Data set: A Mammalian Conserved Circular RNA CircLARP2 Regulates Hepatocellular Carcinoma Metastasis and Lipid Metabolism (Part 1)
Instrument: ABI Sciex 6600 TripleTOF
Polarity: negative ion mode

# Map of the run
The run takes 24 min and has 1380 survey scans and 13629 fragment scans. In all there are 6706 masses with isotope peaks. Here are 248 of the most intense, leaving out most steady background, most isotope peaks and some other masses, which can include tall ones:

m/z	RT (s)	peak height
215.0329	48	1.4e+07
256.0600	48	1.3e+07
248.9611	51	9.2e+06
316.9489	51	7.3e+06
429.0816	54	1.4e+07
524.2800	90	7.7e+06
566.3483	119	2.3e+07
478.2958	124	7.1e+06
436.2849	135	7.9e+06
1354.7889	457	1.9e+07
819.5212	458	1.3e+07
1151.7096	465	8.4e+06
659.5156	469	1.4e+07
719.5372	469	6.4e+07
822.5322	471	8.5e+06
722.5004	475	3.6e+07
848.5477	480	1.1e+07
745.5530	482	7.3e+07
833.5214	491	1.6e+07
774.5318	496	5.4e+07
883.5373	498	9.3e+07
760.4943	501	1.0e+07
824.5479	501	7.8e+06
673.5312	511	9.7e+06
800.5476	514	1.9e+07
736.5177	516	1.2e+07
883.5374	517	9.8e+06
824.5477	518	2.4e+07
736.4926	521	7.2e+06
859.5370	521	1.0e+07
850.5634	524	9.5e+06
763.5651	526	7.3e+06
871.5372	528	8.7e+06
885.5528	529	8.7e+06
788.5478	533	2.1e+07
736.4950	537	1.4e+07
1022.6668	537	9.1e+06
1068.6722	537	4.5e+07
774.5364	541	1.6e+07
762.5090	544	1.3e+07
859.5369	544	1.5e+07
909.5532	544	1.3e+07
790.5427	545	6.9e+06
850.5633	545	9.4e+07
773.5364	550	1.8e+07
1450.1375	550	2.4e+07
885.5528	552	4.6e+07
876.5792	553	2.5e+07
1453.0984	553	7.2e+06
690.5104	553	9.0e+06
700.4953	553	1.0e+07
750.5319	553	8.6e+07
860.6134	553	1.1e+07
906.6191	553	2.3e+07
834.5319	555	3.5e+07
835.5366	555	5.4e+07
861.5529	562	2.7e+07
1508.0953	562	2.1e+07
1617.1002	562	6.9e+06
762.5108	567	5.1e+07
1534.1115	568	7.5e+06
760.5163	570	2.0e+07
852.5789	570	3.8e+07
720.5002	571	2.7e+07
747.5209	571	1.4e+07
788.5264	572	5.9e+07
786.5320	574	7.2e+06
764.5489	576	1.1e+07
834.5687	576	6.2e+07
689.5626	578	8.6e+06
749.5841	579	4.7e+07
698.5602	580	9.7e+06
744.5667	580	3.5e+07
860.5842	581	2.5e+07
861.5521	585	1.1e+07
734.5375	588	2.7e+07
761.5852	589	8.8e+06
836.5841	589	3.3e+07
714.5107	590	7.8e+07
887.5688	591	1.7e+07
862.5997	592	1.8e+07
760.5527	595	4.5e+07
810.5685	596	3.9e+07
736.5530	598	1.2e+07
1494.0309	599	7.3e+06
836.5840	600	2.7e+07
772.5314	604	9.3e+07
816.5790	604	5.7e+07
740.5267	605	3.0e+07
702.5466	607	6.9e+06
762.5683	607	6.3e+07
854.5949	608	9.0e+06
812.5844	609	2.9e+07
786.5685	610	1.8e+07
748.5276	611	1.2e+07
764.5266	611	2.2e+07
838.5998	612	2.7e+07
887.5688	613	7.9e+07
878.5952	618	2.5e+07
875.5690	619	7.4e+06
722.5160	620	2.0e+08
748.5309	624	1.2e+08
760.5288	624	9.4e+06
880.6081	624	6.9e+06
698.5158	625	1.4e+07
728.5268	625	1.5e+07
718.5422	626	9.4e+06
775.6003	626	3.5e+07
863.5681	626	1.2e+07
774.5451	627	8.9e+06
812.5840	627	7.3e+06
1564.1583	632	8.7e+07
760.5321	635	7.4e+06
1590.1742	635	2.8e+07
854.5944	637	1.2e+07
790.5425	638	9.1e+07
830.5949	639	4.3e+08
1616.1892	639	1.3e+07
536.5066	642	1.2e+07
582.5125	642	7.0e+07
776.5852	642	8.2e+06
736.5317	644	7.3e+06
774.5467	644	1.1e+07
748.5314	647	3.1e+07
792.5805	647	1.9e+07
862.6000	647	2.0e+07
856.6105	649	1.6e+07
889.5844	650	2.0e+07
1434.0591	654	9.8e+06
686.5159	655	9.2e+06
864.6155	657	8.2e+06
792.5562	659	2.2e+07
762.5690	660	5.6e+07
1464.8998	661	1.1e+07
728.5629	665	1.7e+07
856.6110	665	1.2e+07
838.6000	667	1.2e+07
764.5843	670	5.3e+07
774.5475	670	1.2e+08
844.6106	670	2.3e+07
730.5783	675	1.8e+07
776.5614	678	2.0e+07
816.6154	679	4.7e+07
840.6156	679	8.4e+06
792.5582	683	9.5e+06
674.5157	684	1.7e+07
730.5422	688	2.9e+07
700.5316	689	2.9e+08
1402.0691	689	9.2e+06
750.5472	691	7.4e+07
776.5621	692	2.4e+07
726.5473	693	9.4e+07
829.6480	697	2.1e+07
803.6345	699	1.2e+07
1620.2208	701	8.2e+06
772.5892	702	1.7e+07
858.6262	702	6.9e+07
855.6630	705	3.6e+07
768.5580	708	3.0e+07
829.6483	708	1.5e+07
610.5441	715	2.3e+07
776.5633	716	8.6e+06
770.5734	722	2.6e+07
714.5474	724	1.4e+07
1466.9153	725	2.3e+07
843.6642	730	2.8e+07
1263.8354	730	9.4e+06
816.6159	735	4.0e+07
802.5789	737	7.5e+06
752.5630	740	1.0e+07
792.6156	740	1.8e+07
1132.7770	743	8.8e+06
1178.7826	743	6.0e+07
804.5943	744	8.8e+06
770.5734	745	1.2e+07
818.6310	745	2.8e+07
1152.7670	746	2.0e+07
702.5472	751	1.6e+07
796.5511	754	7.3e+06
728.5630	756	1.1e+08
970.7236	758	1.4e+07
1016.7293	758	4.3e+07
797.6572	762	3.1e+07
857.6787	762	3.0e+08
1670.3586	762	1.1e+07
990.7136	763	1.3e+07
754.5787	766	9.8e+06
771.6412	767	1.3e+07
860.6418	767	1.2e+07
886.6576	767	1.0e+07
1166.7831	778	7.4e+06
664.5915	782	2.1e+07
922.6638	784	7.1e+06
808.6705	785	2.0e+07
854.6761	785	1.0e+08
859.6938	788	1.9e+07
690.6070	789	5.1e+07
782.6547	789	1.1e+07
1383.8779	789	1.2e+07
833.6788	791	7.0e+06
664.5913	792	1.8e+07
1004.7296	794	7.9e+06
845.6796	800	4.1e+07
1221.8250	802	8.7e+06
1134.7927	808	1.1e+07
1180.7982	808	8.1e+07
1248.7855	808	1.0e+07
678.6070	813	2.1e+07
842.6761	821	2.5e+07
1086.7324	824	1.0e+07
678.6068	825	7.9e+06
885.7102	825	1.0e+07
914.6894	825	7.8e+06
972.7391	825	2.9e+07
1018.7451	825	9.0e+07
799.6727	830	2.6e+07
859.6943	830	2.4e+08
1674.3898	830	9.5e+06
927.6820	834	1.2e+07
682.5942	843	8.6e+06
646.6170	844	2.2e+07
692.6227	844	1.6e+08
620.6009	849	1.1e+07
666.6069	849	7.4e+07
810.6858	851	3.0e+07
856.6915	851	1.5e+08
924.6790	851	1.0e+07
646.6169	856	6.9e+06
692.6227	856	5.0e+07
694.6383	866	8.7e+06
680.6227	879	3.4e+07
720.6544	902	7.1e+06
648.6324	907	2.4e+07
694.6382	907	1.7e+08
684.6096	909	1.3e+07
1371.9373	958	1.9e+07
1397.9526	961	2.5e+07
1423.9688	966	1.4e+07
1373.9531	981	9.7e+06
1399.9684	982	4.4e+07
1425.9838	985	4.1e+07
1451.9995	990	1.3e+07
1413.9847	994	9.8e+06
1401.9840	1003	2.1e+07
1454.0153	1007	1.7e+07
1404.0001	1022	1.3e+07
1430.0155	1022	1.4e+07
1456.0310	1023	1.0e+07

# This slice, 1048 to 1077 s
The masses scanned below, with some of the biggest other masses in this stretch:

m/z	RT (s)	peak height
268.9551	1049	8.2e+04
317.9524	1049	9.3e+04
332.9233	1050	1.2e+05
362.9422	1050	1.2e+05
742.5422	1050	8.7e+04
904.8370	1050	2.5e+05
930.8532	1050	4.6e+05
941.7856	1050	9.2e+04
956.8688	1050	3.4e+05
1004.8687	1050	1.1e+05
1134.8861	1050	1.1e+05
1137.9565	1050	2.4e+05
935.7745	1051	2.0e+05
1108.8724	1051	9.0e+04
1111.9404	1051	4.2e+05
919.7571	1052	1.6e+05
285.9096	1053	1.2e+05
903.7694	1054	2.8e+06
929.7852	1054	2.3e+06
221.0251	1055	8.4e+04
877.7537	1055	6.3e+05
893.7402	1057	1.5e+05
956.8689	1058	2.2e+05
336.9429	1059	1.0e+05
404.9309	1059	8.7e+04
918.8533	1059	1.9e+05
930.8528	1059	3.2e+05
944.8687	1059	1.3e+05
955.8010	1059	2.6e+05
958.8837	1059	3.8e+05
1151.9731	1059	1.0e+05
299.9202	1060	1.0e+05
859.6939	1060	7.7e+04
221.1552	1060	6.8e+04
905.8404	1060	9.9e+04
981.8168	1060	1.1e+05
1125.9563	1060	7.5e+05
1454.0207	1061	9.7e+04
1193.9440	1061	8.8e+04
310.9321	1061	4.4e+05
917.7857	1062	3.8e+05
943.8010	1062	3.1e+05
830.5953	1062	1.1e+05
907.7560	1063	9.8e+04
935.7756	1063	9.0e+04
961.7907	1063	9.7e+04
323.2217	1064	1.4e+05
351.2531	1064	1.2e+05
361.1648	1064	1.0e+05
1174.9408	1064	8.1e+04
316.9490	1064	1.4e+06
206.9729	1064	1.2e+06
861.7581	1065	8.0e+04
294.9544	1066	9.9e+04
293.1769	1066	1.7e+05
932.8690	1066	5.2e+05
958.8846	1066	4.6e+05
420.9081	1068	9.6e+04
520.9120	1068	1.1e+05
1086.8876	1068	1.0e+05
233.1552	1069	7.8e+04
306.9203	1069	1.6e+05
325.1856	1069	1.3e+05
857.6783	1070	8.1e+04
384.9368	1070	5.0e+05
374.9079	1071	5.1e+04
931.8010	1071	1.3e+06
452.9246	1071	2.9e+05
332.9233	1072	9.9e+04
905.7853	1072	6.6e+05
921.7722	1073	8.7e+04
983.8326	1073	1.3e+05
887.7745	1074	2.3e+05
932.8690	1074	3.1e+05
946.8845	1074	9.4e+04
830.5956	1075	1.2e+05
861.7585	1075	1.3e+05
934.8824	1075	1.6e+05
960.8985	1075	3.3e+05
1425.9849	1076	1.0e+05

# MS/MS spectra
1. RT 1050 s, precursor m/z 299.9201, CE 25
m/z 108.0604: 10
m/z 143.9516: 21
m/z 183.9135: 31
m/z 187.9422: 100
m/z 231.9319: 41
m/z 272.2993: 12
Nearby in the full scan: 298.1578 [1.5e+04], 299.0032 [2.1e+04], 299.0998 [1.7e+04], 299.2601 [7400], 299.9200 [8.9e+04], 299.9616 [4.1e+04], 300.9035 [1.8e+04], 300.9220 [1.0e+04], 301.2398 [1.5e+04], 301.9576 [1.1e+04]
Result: Reads as inorganic or metal-containing ion. (p = 0.80)

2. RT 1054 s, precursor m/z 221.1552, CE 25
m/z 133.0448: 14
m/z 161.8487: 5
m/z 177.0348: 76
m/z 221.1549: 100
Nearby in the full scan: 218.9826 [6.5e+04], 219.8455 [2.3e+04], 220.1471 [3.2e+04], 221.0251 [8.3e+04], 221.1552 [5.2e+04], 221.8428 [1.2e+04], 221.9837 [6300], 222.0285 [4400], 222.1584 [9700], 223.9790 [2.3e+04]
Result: The ion is C14H21O2-. May be an in-source fragment. The spectrum may be mixed.

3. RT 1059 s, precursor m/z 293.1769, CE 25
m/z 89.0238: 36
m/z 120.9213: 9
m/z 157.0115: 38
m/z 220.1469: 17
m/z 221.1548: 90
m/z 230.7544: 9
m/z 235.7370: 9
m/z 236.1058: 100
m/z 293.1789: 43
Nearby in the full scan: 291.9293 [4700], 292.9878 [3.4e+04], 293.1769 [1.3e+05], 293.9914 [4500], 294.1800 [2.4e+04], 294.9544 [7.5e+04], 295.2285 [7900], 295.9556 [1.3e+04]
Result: C17H25O4-; most likely C17H26O4 as [M-H]-. No structure assigned. (p = 0.97).
Annotated peaks:
- 89.0238: C3H5O3-
- 220.1469: C14H20O2-•
- 221.1548: C14H21O2- (loss of C3H4O2)
- 236.1058: C13H16O4-•
- 293.1789: C17H25O4- (precursor)

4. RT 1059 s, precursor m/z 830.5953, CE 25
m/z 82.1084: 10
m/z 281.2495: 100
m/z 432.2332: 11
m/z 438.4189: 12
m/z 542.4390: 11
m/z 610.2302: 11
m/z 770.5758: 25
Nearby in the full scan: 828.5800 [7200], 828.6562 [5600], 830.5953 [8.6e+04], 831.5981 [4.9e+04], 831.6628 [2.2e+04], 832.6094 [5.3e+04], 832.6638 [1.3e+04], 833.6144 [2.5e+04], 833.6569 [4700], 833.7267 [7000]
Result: Lipid: PC 18:1_18:1 (C44H84NO8P, [M+HCOO]-).
Annotated peaks:
- 281.2495: C18H33O2-
- 432.2332: C24H35NO4P-

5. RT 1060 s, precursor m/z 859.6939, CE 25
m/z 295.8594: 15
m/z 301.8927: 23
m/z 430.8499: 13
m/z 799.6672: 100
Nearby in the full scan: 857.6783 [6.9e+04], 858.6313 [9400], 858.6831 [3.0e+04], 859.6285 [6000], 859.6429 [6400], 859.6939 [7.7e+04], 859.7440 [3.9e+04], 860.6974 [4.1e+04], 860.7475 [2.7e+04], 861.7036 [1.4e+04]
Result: Tentative composition C48H96N2O8P-.

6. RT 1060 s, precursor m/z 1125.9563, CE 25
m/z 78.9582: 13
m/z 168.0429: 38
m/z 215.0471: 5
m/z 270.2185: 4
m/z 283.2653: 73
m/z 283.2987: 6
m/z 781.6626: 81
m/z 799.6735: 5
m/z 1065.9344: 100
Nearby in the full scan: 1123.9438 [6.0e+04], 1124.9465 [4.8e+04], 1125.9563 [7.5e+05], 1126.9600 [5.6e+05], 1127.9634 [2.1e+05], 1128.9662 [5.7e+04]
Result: Tentatively CCCCCCCCCCCCCC=CC(OC(=O)CCCCCCCCCCCCCCCCC)C(COP(=O)([O-])OCC[N+](C)(C)C)NC(=O)CCCCCCCCCCCCCCCCCCCCCCC or a related isomer (C65H129N2O7P, [M+HCOO]-). (p = 0.51).
Annotated peaks:
- 168.0429: C4H11NO4P-
- 215.0471: C11H7N2O3-
- 283.2653: C18H35O2-
- 781.6626: C46H90N2O5P-
- 799.6735: C46H92N2O6P-
- 1065.9344: C64H126N2O7P- (loss of C2H4O2)
Chance of each structure for C65H129N2O7P [M+HCOO]-:
- CCCCCCCCCCCCCC=CC(OC(=O)CCCCCCCCCCCCCCCCC)C(COP(=O)([O-])OCC[N+](C)(C)C)NC(=O)CCCCCCCCCCCCCCCCCCCCCCC: 0.16
- CCCCCCCCCCCC=CC(OC(=O)CCCCCCCCCCCCCCCCC)C(COP(=O)([O-])OCC[N+](C)(C)C)NC(=O)CCCCCCCCCCCCCCCCCCCCCCCCC: 0.07
- not listed: 0.77

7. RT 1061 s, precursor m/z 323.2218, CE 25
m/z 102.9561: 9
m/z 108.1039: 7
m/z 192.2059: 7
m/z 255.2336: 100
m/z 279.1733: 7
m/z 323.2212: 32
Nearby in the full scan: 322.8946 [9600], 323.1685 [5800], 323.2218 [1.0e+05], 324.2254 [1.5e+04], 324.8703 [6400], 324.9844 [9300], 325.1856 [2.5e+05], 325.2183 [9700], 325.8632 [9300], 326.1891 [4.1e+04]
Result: Tentative composition C17H32NaO4-. Another ion of the same compound would help confirm this. (p = 0.86).
Annotated peaks:
- 255.2336: C16H31O2- (loss of CHNaO2)
- 323.2212: C17H32NaO4- (precursor)

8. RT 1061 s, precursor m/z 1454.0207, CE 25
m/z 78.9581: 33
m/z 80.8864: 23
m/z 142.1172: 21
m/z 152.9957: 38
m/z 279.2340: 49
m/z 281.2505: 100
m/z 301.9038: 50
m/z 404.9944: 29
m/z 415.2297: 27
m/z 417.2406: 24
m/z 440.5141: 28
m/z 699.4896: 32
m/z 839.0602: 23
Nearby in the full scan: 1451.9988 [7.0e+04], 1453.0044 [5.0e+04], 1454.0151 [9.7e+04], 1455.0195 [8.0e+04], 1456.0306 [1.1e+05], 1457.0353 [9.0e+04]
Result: C81H147O17P2-; most likely C81H148O17P2 as [M-H]-. No structure assigned.

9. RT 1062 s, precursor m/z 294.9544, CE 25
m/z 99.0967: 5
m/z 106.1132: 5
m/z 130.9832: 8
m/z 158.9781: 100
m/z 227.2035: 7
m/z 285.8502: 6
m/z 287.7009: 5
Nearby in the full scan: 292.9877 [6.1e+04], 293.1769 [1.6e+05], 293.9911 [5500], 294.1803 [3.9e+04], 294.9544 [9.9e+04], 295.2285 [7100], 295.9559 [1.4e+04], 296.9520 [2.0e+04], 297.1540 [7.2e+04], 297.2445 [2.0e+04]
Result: Reads as inorganic or metal-containing ion. A better scan would help confirm this. (p = 0.78)

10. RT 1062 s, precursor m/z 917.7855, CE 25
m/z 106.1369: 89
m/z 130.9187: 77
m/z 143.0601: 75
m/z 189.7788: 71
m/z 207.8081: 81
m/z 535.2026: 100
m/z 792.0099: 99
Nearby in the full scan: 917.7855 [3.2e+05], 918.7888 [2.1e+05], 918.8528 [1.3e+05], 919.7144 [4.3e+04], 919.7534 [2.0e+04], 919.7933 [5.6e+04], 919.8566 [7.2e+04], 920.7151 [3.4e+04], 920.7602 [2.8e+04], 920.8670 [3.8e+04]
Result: Tentative composition C57H105O8-. Much of the strong signal is not assigned to this ion.

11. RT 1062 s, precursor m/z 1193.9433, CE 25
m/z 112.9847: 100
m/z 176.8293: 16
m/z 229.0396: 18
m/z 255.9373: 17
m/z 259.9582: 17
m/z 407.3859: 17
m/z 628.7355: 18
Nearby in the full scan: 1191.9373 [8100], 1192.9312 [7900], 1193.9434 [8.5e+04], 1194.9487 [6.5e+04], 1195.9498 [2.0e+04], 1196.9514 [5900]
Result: Elutes with scan 6, and the two masses fit one molecule, C65H129N2O7P, as [M+HCOO]- there and [M+HCOO+HCOONa]- here. That would make the ion C67H131N2NaO11P-.

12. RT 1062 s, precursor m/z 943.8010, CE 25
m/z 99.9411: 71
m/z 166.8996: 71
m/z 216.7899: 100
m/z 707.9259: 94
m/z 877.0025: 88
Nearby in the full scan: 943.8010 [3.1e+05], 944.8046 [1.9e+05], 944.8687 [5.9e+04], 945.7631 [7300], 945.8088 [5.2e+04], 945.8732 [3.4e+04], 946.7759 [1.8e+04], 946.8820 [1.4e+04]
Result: The ion is C59H107O8-. Much of the strong signal is not assigned to this ion.

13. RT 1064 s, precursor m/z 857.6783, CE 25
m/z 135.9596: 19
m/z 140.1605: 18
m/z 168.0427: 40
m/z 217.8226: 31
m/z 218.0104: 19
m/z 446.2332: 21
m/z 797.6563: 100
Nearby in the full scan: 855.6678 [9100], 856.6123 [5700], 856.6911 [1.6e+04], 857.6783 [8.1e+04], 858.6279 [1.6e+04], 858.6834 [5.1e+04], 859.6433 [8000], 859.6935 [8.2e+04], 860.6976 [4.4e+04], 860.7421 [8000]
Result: Level 3: SM 42:2;O2 | C47H93N2O6P | [M+HCOO]-. Only the total of carbons and double bonds is known.
Annotated peaks:
- 168.0427: C4H11NO4P-
- 446.2332: C21H37NO7P-
- 797.6563: C46H90N2O6P- (loss of C2H4O2)

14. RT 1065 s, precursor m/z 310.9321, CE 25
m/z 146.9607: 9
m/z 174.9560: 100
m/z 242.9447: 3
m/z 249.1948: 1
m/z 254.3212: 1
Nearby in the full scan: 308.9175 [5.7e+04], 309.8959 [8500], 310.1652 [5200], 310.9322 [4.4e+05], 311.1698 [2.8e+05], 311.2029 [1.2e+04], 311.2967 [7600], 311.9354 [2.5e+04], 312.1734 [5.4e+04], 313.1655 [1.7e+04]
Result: Reads as inorganic or metal-containing ion. (p = 0.80)

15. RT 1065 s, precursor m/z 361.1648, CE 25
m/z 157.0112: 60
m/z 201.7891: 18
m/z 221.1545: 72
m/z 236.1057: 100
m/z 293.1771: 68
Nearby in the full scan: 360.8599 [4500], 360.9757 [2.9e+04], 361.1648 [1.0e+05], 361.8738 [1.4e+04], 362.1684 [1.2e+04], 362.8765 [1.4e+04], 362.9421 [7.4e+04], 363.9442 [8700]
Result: C18H26NaO6-; most likely C17H26O4 as [M-H+HCOONa]-. No structure assigned. Another ion of the same compound would help confirm this. (p = 0.90).
Annotated peaks:
- 221.1545: C14H21O2- (loss of C4H5NaO4)
- 236.1057: C13H16O4-•
- 293.1771: C17H25O4- (loss of CHNaO2)

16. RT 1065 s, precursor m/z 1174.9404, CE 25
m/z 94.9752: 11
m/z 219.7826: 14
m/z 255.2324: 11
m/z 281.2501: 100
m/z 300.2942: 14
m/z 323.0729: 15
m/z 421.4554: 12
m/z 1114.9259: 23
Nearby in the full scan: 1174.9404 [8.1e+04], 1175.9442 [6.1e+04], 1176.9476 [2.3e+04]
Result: The ion is C70H129NO10P-. (p = 0.90).
Annotated peaks:
- 281.2501: C18H33O2-
Chance of each structure for C69H128NO8P [M+HCOO]-:
- CCCCCC=CCC=CCC=CCCCCC(=O)NCCOP(=O)(O)OCC(COC=CCCCCCCCCCCCCCCCCCCCCCCCCCC)OC(=O)CCCCCCCC=CCCCCCCCC: 0.14
- CCCCCC=CCC=CCC=CCCCCC(=O)NCCOP(=O)(O)OCC(COC=CCCCCCCCCCCCCCCCCCCCCCCCCCC)OC(=O)CCCCCCCCCC=CCCCCCC: 0.06
- not listed: 0.80

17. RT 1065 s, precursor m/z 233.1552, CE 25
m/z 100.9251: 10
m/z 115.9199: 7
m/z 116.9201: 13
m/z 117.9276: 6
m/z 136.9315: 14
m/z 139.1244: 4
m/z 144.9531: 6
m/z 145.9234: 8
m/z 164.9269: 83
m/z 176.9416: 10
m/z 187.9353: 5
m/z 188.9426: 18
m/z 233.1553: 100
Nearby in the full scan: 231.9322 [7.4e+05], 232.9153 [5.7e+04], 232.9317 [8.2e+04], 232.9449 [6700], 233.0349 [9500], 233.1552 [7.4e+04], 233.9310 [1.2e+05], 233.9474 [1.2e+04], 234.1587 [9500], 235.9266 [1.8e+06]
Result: Reads as inorganic or metal-containing ion. (p = 0.80) The spectrum may be mixed.

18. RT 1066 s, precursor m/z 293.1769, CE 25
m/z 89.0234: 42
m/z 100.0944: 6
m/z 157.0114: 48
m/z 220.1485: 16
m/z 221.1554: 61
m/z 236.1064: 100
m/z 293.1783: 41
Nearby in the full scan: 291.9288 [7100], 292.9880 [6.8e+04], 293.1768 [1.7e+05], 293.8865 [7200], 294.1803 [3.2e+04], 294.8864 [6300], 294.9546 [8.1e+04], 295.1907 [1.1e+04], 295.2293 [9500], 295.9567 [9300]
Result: C17H25O4-; most likely C17H26O4 as [M-H]-. No structure assigned. (p = 0.97).
Annotated peaks:
- 220.1485: C14H20O2-•
- 221.1554: C14H21O2- (loss of C3H4O2)
- 236.1064: C13H16O4-•
- 293.1783: C17H25O4- (precursor)

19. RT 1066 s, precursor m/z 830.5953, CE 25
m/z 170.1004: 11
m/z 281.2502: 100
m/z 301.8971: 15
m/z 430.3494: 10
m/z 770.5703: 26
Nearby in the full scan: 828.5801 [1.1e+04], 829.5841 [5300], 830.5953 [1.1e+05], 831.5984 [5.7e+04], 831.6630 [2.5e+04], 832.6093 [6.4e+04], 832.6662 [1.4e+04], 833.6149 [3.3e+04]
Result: [M+HCOO]- of PC 18:1_18:1, C44H84NO8P (rule-based lipid annotation).
Annotated peaks:
- 281.2502: C18H33O2-
- 430.3494: C31H44N-

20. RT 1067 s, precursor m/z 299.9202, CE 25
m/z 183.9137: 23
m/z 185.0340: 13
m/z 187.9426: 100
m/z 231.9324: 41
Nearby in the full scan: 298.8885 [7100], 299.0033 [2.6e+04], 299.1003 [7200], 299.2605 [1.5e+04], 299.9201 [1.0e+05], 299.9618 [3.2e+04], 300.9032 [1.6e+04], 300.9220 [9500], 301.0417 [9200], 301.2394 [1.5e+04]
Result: Reads as inorganic or metal-containing ion. (p = 0.80)

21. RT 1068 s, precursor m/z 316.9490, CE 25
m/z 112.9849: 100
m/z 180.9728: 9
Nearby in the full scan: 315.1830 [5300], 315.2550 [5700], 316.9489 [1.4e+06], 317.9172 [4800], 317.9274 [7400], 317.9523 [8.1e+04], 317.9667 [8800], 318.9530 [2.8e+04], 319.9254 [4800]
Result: Likely salt cluster ion: C5HO6F6Na2-. (p = 0.95)

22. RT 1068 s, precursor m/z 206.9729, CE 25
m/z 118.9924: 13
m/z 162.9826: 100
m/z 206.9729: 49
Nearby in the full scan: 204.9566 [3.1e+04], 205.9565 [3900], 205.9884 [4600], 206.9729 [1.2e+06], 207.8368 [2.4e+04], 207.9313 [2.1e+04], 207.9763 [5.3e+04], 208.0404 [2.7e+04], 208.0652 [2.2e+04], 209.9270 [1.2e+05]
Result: Reads as inorganic or metal-containing ion. A better scan would help confirm this. (p = 0.78)

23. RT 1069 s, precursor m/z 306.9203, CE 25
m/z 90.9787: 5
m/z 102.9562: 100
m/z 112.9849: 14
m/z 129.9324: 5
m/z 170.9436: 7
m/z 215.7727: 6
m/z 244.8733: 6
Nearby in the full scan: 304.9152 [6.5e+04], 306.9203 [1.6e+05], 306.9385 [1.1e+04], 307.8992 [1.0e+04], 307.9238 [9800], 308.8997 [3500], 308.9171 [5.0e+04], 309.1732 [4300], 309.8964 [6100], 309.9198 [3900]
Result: Reads as inorganic or metal-containing ion. (p = 0.80)

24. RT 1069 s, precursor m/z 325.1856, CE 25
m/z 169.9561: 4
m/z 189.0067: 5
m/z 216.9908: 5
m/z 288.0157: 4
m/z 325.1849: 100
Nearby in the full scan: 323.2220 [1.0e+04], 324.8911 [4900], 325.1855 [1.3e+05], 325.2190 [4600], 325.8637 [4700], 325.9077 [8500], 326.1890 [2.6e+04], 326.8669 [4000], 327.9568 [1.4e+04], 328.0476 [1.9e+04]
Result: Tentative composition C18H29O3S-.

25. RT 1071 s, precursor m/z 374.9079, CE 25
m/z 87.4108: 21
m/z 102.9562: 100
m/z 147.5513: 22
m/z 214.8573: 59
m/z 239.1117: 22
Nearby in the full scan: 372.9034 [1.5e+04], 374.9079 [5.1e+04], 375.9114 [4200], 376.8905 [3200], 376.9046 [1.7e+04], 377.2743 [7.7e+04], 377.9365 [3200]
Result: Likely salt cluster ion: C5H5O10ClNa5-. A better scan would help confirm this. (p = 0.95)

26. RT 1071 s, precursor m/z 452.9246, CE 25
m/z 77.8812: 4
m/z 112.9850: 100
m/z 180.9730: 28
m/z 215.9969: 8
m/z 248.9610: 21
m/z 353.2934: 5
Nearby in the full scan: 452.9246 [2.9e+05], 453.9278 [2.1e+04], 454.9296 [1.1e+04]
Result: Reads as inorganic or metal-containing ion. (p = 0.80)

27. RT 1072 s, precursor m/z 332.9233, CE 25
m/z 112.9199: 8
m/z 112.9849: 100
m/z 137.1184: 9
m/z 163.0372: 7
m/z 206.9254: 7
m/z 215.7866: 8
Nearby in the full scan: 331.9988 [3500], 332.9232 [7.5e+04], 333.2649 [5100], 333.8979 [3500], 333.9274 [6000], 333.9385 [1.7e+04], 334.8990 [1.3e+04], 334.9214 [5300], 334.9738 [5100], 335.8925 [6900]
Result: Reads as inorganic or metal-containing ion. (p = 0.65)

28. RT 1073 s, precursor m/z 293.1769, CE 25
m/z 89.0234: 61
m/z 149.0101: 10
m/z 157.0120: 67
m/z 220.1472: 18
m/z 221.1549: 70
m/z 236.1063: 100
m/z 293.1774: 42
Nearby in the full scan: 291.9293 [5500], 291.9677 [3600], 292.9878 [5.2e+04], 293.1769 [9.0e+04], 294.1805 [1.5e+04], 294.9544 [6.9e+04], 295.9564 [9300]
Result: C17H25O4-; most likely C17H26O4 as [M-H]-. No structure assigned. (p = 0.97).
Annotated peaks:
- 220.1472: C14H20O2-•
- 221.1549: C14H21O2- (loss of C3H4O2)
- 236.1063: C13H16O4-•
- 293.1774: C17H25O4- (precursor)

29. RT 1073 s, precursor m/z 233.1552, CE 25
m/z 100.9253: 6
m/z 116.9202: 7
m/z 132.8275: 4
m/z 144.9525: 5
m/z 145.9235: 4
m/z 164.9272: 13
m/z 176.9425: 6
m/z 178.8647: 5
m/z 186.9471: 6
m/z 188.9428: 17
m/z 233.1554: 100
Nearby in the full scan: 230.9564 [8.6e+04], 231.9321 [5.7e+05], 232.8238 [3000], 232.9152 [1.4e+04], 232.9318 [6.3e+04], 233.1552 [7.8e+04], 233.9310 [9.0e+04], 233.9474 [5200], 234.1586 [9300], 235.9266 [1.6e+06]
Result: Reads as inorganic or metal-containing ion. (p = 0.80) The spectrum may be mixed.

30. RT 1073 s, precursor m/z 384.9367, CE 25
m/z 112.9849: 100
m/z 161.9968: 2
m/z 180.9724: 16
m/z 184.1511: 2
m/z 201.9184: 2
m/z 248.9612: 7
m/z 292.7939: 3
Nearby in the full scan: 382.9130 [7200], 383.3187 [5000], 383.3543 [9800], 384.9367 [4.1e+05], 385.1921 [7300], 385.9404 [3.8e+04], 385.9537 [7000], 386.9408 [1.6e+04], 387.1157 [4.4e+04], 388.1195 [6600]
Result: Likely salt cluster ion: C6O6F9Na2-. (p = 0.96)

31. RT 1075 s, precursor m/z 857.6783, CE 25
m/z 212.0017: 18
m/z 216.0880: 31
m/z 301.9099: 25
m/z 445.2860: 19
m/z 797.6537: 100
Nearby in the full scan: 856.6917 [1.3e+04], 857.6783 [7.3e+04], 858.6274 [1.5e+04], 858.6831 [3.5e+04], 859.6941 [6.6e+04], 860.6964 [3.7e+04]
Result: Tentative composition C48H94N2O8P-.

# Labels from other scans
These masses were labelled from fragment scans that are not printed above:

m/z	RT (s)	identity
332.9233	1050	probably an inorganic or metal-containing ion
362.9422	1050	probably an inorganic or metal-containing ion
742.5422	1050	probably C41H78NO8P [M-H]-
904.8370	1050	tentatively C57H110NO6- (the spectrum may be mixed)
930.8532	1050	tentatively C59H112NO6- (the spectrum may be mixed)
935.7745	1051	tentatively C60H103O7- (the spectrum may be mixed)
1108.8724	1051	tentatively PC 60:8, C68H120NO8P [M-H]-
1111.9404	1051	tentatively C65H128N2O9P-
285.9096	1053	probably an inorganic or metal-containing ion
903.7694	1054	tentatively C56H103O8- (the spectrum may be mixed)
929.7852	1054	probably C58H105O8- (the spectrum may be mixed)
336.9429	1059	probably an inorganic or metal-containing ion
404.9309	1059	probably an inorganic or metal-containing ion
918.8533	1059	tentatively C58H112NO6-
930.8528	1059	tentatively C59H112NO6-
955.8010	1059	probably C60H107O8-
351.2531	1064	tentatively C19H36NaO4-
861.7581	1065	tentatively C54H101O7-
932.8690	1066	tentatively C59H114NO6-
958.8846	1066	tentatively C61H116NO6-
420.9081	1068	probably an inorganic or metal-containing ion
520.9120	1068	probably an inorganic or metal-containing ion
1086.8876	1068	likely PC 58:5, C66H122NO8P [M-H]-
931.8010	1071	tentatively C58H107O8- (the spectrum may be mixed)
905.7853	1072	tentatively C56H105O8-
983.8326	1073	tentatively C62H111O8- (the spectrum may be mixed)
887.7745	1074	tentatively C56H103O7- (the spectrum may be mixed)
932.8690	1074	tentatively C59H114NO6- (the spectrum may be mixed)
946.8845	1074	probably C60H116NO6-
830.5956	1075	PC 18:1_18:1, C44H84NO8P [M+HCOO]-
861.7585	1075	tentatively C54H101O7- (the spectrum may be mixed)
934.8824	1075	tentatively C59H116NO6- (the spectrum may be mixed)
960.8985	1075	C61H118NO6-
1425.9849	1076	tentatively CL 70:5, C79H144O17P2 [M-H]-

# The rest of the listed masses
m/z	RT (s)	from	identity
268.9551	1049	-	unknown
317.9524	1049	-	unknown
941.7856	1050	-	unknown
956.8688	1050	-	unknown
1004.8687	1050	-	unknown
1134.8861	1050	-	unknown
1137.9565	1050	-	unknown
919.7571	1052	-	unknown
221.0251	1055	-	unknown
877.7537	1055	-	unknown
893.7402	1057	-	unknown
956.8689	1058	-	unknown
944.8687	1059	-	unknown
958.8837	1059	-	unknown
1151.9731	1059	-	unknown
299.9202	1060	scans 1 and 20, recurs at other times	probably an inorganic or metal-containing ion (perhaps background, or a peak's tail)
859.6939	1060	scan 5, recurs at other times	tentatively C48H96N2O8P- (perhaps background, or a peak's tail)
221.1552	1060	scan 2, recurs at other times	probably C14H21O2- (the spectrum may be mixed) (perhaps background, or a peak's tail)
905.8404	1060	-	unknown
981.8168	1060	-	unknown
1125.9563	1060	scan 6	tentatively CCCCCCCCCCCCCC=CC(OC(=O)CCCCCCCCCCCCCCCCC)C(COP(=O)([O-])OCC[N+](C)(C)C)NC(=O)CCCCCCCCCCCCCCCCCCCCCCC or an isomer, C65H129N2O7P [M+HCOO]-
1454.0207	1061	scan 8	probably C81H148O17P2 [M-H]-
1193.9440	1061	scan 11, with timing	probably [M+HCOO+HCOONa]- of the molecule that gives 1125.9563 (C65H129N2O7P)
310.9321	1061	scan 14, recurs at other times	probably an inorganic or metal-containing ion (perhaps background, or a peak's tail)
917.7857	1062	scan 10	tentatively C57H105O8- (the spectrum may be mixed)
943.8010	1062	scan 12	probably C59H107O8- (the spectrum may be mixed)
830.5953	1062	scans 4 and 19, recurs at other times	PC 18:1_18:1, C44H84NO8P [M+HCOO]- (perhaps background, or a peak's tail)
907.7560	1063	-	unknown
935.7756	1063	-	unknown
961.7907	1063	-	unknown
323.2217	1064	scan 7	tentatively C17H32NaO4-
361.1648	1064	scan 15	probably C17H26O4 [M-H+HCOONa]-
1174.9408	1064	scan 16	C70H129NO10P-
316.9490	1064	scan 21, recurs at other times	probably a salt cluster ion (perhaps background, or a peak's tail)
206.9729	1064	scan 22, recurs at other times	probably an inorganic or metal-containing ion (perhaps background, or a peak's tail)
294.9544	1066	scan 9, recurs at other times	probably an inorganic or metal-containing ion (perhaps background, or a peak's tail)
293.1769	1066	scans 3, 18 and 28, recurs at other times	probably C17H26O4 [M-H]- (perhaps background, or a peak's tail)
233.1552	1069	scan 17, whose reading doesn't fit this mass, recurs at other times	unknown (perhaps background, or a peak's tail)
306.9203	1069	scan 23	probably an inorganic or metal-containing ion
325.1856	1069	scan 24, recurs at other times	tentatively C18H29O3S- (perhaps background, or a peak's tail)
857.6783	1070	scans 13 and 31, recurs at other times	SM 42:2;O2, C47H93N2O6P [M+HCOO]- (perhaps background, or a peak's tail)
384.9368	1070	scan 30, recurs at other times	probably a salt cluster ion (perhaps background, or a peak's tail)
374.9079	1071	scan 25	probably a salt cluster ion
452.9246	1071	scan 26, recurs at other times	probably an inorganic or metal-containing ion (perhaps background, or a peak's tail)
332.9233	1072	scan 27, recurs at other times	probably an inorganic or metal-containing ion (perhaps background, or a peak's tail)
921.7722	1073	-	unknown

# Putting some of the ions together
- At 1060 s, 2 masses probably come from one molecule, tentatively CCCCCCCCCCCCCC=CC(OC(=O)CCCCCCCCCCCCCCCCC)C(COP(=O)([O-])OCC[N+](C)(C)C)NC(=O)CCCCCCCCCCCCCCCCCCCCCCC or an isomer (C65H129N2O7P): 1125.9563 [M+HCOO]- and 1193.9440 [M+HCOO+HCOONa]-.